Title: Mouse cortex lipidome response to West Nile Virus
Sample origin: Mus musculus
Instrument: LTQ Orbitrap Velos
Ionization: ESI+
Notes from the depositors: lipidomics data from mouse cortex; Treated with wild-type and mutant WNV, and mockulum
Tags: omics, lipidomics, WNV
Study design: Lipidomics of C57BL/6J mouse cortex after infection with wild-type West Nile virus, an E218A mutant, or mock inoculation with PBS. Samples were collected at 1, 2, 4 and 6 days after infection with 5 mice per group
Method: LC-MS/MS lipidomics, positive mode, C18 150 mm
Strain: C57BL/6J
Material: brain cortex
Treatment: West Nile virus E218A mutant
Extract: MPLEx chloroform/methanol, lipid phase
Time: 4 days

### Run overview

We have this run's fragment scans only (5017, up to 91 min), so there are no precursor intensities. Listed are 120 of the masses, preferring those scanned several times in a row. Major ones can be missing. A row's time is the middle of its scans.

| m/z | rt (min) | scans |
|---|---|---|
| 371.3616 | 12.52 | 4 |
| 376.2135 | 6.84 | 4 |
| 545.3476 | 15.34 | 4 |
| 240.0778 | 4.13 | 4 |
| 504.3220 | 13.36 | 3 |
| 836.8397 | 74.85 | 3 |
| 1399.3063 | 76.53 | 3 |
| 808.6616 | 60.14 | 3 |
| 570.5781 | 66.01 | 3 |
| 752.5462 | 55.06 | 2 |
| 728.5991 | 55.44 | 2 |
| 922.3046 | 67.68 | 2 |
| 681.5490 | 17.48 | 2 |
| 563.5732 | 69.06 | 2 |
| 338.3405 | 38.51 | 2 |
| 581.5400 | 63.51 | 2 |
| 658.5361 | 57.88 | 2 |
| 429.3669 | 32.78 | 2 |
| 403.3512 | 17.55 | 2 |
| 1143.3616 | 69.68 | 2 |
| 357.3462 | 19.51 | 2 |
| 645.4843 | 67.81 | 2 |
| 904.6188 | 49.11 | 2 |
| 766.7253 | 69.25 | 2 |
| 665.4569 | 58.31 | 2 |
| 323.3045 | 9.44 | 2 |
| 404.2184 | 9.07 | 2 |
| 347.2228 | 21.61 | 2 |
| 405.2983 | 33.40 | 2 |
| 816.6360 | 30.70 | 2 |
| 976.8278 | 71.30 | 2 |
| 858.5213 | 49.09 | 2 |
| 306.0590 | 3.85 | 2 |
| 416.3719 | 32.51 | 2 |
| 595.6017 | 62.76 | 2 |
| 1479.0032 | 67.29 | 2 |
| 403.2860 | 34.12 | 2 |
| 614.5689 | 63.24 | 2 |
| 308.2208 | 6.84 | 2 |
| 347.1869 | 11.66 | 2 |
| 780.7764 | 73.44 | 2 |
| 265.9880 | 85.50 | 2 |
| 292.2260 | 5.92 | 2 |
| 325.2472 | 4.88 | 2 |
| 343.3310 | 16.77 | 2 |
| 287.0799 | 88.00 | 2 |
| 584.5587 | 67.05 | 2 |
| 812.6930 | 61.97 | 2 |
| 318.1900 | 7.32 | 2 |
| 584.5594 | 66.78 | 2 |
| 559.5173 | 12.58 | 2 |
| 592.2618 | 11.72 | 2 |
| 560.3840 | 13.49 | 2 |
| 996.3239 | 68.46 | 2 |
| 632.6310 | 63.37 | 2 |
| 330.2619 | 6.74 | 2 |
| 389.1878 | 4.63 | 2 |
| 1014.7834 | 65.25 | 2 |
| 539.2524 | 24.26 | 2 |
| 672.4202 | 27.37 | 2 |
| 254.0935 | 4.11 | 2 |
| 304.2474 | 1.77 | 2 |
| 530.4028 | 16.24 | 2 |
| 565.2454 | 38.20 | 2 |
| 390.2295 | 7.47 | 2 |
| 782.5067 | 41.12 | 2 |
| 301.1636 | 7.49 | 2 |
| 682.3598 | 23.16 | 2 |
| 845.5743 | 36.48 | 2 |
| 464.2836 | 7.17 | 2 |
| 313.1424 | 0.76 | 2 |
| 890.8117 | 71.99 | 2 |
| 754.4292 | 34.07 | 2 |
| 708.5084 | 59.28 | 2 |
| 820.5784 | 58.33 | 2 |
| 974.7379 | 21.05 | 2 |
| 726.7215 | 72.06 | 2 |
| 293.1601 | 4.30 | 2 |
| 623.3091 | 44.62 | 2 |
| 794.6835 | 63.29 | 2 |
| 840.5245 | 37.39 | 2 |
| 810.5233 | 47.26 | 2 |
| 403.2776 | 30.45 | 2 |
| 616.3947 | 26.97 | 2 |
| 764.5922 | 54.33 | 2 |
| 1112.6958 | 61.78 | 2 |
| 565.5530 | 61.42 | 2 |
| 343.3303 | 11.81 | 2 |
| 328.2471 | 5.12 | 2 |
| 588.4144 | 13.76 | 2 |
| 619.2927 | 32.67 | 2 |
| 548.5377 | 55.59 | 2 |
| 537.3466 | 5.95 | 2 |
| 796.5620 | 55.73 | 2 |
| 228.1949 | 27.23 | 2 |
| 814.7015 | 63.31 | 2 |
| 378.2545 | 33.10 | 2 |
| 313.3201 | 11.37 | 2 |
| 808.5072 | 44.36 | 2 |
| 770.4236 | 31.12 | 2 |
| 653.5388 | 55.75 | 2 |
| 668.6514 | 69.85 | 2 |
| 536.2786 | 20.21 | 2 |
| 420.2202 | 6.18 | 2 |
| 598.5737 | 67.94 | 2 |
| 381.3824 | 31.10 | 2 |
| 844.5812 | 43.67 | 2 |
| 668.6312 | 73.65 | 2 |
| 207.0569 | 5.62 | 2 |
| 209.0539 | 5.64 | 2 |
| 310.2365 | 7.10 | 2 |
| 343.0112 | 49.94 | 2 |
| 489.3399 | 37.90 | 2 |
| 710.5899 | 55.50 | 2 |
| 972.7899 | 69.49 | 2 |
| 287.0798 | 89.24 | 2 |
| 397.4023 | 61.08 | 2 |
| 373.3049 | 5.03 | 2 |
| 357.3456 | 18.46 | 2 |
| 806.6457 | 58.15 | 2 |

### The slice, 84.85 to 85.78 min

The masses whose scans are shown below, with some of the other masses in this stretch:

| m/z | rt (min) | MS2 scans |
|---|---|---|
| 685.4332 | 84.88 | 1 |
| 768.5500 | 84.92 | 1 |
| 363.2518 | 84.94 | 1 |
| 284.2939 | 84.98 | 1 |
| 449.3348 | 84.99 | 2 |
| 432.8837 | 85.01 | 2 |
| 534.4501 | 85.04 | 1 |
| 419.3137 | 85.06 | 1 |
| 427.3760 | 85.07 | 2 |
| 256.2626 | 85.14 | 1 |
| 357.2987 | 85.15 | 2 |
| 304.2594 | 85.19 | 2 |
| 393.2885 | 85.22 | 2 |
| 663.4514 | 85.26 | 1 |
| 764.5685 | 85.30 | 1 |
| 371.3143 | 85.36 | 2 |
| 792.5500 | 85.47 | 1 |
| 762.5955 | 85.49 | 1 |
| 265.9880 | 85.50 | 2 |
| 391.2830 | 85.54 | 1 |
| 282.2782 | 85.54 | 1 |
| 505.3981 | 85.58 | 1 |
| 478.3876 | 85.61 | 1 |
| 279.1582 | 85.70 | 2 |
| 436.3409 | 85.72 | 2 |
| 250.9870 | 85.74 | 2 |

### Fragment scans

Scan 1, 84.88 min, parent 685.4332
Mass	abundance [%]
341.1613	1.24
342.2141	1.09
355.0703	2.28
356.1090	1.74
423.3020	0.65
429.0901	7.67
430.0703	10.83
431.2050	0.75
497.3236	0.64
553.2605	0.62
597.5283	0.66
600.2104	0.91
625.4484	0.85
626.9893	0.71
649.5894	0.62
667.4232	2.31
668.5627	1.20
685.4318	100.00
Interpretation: The ion is C42H63NaO4P+. This ion alone may not settle the call.

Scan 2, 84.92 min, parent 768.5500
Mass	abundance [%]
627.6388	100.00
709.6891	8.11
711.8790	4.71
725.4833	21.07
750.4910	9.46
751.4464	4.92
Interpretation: Ion formula probably C43H79NO8P+. Some main peaks are unassigned, so the spectrum may be mixed.

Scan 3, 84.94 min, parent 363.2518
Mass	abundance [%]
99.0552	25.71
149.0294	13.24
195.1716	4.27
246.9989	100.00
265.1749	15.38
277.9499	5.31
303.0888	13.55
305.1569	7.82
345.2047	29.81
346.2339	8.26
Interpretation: Ion formula probably C22H35O4+. A better scan would help confirm this. Some main peaks are unassigned, so the spectrum may be mixed.

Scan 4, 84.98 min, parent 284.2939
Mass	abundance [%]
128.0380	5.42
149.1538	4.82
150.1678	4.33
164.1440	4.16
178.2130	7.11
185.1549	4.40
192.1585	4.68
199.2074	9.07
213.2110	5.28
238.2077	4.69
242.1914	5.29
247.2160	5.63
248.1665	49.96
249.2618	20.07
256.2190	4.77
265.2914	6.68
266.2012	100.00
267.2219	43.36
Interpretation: Ion formula probably C18H38NO+.

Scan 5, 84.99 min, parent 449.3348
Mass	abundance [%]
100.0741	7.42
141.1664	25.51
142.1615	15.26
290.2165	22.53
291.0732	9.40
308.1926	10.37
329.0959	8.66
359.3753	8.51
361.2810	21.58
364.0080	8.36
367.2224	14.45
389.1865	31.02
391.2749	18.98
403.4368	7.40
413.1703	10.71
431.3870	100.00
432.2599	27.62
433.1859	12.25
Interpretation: Ion formula probably C26H45N2O4+. A better scan would help confirm this.

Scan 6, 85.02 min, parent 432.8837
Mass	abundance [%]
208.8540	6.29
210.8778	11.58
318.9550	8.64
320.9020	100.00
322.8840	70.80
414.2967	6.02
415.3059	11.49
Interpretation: Likely inorganic or metal-containing ion.

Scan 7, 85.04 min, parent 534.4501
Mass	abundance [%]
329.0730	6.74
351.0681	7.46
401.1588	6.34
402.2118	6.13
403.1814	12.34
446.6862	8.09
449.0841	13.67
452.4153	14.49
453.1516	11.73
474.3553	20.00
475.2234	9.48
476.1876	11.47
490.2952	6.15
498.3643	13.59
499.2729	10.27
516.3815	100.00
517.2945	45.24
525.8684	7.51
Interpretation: Ion formula probably C33H60NO4+. A better scan would help confirm this. Some main peaks are unassigned, so the spectrum may be mixed.

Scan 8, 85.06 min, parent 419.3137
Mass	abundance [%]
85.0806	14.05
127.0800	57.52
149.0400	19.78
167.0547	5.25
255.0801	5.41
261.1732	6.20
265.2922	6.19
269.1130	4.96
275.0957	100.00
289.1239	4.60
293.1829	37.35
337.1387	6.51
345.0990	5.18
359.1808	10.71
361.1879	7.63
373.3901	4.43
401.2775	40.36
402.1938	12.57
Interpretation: Ion formula probably C26H43O4+. A better scan would help confirm this. Some main peaks are unassigned, so the spectrum may be mixed.

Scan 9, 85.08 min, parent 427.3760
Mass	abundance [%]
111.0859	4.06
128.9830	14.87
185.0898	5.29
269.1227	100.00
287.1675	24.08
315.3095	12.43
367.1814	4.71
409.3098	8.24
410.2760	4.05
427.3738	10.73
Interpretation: The ion is C26H51O4+. A better scan would help confirm this. Some main peaks are unassigned, so the spectrum may be mixed.

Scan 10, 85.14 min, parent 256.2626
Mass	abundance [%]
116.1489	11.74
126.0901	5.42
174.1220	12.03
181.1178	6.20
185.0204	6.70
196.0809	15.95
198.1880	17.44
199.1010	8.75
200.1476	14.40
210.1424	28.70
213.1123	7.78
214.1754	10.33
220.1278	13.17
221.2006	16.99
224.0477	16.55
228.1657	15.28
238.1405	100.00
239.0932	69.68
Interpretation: Ion formula probably C16H34NO+.

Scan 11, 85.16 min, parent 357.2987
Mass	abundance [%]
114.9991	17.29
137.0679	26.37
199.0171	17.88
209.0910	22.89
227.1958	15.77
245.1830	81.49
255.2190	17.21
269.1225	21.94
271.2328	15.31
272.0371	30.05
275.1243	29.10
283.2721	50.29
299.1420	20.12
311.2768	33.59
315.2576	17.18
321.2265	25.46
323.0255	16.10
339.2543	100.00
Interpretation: Ion formula probably C21H41O4+. A better scan would help confirm this. Some main peaks are unassigned, so the spectrum may be mixed.

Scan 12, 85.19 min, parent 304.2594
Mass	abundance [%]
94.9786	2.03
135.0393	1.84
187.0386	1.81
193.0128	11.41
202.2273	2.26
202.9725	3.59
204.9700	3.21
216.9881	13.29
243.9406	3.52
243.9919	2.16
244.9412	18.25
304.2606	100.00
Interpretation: The ion is C18H35NNaO+. This ion alone may not settle the call.

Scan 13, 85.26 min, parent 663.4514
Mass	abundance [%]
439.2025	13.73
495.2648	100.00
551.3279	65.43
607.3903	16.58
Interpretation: Likely Tris(2,4-di-tert-butylphenyl)phosphate, CC(C)(C)c1ccc(OP(=O)(Oc2ccc(C(C)(C)C)cc2C(C)(C)C)Oc2ccc(C(C)(C)C)cc2C(C)(C)C)c(C(C)(C)C)c1 (C42H63O4P, [M+H]+).
Structure candidates for C42H63O4P [M+H]+, most likely first: Tris(2,4-di-tert-butylphenyl)phosphate, CC(C)(C)c1ccc(OP(=O)(Oc2ccc(C(C)(C)C)cc2C(C)(C)C)Oc2ccc(C(C)(C)C)cc2C(C)(C)C)c(C(C)(C)C)c1 (0.80) | tris(3,5-ditert-butylphenyl) phosphate, CC(C)(C)c1cc(OP(=O)(Oc2cc(C(C)(C)C)cc(C(C)(C)C)c2)Oc2cc(C(C)(C)C)cc(C(C)(C)C)c2)cc(C(C)(C)C)c1 (0.04) | something else (0.16)
Peak assignments: 607.3903: C38H56O4P+ loss of C4H8 | 551.3279: C34H48O4P+ | 495.2648: C30H40O4P+ | 439.2025: C26H32O4P+

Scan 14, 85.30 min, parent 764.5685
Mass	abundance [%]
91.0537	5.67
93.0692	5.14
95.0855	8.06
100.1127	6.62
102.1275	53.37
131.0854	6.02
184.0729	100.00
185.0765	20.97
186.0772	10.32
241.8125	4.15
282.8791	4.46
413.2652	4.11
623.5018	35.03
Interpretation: Fragments with one fitting formula: 131.0854 C10H11+, 102.1275 C6H16N+, 95.0855 C7H11+, 93.0692 C7H9+, 91.0537 C7H7+.

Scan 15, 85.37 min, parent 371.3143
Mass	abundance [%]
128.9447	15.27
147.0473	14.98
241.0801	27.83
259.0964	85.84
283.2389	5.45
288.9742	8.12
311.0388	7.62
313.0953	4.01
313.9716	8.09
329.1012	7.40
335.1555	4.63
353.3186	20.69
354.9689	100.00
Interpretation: The ion is C22H43O4+. A better scan would help confirm this. Some main peaks are unassigned, so the spectrum may be mixed.

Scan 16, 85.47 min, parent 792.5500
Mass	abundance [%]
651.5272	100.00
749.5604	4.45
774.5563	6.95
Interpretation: Ion formula probably C45H79NO8P+. Class: Glycerophospholipids.

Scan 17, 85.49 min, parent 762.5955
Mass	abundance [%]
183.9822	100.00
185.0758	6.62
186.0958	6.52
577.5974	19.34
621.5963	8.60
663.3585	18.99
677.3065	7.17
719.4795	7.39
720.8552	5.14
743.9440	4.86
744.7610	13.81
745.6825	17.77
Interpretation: Ion formula probably C42H85NO8P+. A better scan would help confirm this. Some main peaks are unassigned, so the spectrum may be mixed.

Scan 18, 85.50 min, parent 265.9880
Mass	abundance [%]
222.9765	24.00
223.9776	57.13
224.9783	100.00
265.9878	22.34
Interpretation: Likely inorganic or metal-containing ion.

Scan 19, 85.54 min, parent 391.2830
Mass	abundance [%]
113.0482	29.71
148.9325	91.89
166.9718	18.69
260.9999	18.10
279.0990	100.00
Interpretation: Ion formula probably C24H39O4+. A better scan would help confirm this. Some main peaks are unassigned, so the spectrum may be mixed.

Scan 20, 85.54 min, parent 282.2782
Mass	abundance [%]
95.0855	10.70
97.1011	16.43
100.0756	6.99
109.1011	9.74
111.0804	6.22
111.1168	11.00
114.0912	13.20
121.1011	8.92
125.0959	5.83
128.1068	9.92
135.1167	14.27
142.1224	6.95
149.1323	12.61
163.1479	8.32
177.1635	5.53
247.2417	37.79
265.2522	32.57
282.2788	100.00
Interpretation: A weak lead: FA 18:1 amide, C18H35NO, [M+H]+.
Peak assignments: 282.2788: C18H36NO+ (precursor) | 265.2522: C18H33O+ loss of NH3 | 247.2417: C18H31+ loss of H2O + NH3 | 149.1323: C11H17+ | 142.1224: C8H16NO+ | 135.1167: C10H15+ | 128.1068: C7H14NO+ | 125.0959: C8H13O+ | 121.1011: C9H13+ | 114.0912: C6H12NO+ | 111.1168: C8H15+ | 111.0804: C7H11O+ | 109.1011: C8H13+ | 100.0756: C5H10NO+ | 97.1011: C7H13+ | 95.0855: C7H11+

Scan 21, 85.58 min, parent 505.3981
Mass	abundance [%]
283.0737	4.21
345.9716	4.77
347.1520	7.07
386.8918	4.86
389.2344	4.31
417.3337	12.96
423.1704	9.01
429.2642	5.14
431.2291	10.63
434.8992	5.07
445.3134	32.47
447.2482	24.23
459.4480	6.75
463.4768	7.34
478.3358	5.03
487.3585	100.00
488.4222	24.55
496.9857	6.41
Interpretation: Ion formula probably C30H53N2O4+. A better scan would help confirm this. Some main peaks are unassigned, so the spectrum may be mixed.

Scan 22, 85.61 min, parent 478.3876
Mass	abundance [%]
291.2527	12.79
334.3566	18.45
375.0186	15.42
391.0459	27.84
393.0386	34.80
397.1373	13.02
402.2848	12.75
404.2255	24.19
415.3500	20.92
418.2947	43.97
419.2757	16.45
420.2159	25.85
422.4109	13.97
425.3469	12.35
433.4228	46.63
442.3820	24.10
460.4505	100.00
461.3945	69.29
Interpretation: Ion formula probably C29H52NO4+. A better scan would help confirm this. Some main peaks are unassigned, so the spectrum may be mixed.

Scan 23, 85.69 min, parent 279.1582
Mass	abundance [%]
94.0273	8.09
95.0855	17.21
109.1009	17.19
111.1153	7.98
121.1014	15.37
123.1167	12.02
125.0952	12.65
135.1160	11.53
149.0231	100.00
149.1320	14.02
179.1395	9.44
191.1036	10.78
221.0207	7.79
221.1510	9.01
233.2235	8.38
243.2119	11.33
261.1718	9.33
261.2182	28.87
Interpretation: C16H23O4+; most likely C16H22O4 as [M+H]+. No structure assigned. Class: Benzene and substituted derivatives.
Peak assignments: 149.1320: C11H17+ | 149.0231: C8H5O3+ | 135.1160: C10H15+ | 125.0952: C8H13O+ | 123.1167: C9H15+ | 121.1014: C9H13+ | 109.1009: C8H13+ | 95.0855: C7H11+

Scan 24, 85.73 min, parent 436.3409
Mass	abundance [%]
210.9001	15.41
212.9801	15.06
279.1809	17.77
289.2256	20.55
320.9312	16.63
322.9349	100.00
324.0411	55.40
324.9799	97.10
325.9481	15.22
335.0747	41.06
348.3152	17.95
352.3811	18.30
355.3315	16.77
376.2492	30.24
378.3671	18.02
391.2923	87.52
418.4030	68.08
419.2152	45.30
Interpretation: Ion formula probably C26H46NO4+. A better scan would help confirm this. Some main peaks are unassigned, so the spectrum may be mixed.

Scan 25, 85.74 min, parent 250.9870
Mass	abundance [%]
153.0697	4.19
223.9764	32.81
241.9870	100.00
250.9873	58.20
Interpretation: Likely inorganic or metal-containing ion.

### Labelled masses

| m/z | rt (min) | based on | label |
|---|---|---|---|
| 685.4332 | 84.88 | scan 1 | probably C42H63NaO4P+ |
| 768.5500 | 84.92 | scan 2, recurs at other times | tentatively C43H79NO8P+ (the spectrum may be mixed) (perhaps background, or a peak's tail) |
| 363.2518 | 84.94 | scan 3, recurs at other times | tentatively C22H35O4+ (the spectrum may be mixed) (perhaps background, or a peak's tail) |
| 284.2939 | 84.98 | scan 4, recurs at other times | tentatively C18H38NO+ (perhaps background, or a peak's tail) |
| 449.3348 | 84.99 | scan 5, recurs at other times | tentatively C26H45N2O4+ (perhaps background, or a peak's tail) |
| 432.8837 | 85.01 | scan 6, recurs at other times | probably an inorganic or metal-containing ion (perhaps background, or a peak's tail) |
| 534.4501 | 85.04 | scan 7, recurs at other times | tentatively C33H60NO4+ (the spectrum may be mixed) (perhaps background, or a peak's tail) |
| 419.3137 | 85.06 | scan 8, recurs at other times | tentatively C26H43O4+ (the spectrum may be mixed) (perhaps background, or a peak's tail) |
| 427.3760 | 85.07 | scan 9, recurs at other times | probably C26H51O4+ (the spectrum may be mixed) (perhaps background, or a peak's tail) |
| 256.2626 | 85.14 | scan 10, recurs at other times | tentatively C16H34NO+ (perhaps background, or a peak's tail) |
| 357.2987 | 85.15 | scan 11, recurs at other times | tentatively C21H41O4+ (the spectrum may be mixed) (perhaps background, or a peak's tail) |
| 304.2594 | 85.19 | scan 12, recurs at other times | probably C18H35NNaO+ (perhaps background, or a peak's tail) |
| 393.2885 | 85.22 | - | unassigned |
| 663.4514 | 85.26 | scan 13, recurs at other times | likely Tris(2,4-di-tert-butylphenyl)phosphate, C42H63O4P [M+H]+, usually a lab contaminant (perhaps background, or a peak's tail) |
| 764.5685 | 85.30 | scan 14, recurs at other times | unassigned (perhaps background, or a peak's tail) |
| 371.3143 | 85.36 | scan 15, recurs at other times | probably C22H43O4+ (the spectrum may be mixed) (perhaps background, or a peak's tail) |
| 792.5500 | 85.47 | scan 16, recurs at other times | tentatively C45H79NO8P+ (perhaps background, or a peak's tail) |
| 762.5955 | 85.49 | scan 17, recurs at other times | tentatively C42H85NO8P+ (the spectrum may be mixed) (perhaps background, or a peak's tail) |
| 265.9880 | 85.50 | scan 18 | probably an inorganic or metal-containing ion |
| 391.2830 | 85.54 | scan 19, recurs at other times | tentatively C24H39O4+ (the spectrum may be mixed) (perhaps background, or a peak's tail) |
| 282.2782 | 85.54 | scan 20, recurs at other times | tentatively FA 18:1 amide, C18H35NO [M+H]+, usually a lab contaminant (perhaps background, or a peak's tail) |
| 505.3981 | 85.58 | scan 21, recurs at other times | tentatively C30H53N2O4+ (the spectrum may be mixed) (perhaps background, or a peak's tail) |
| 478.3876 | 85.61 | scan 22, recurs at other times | tentatively C29H52NO4+ (the spectrum may be mixed) (perhaps background, or a peak's tail) |
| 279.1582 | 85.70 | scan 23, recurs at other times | probably C16H22O4 [M+H]+ (perhaps background, or a peak's tail) |
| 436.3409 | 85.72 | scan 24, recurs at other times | tentatively C26H46NO4+ (the spectrum may be mixed) (perhaps background, or a peak's tail) |
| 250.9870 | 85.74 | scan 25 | probably an inorganic or metal-containing ion |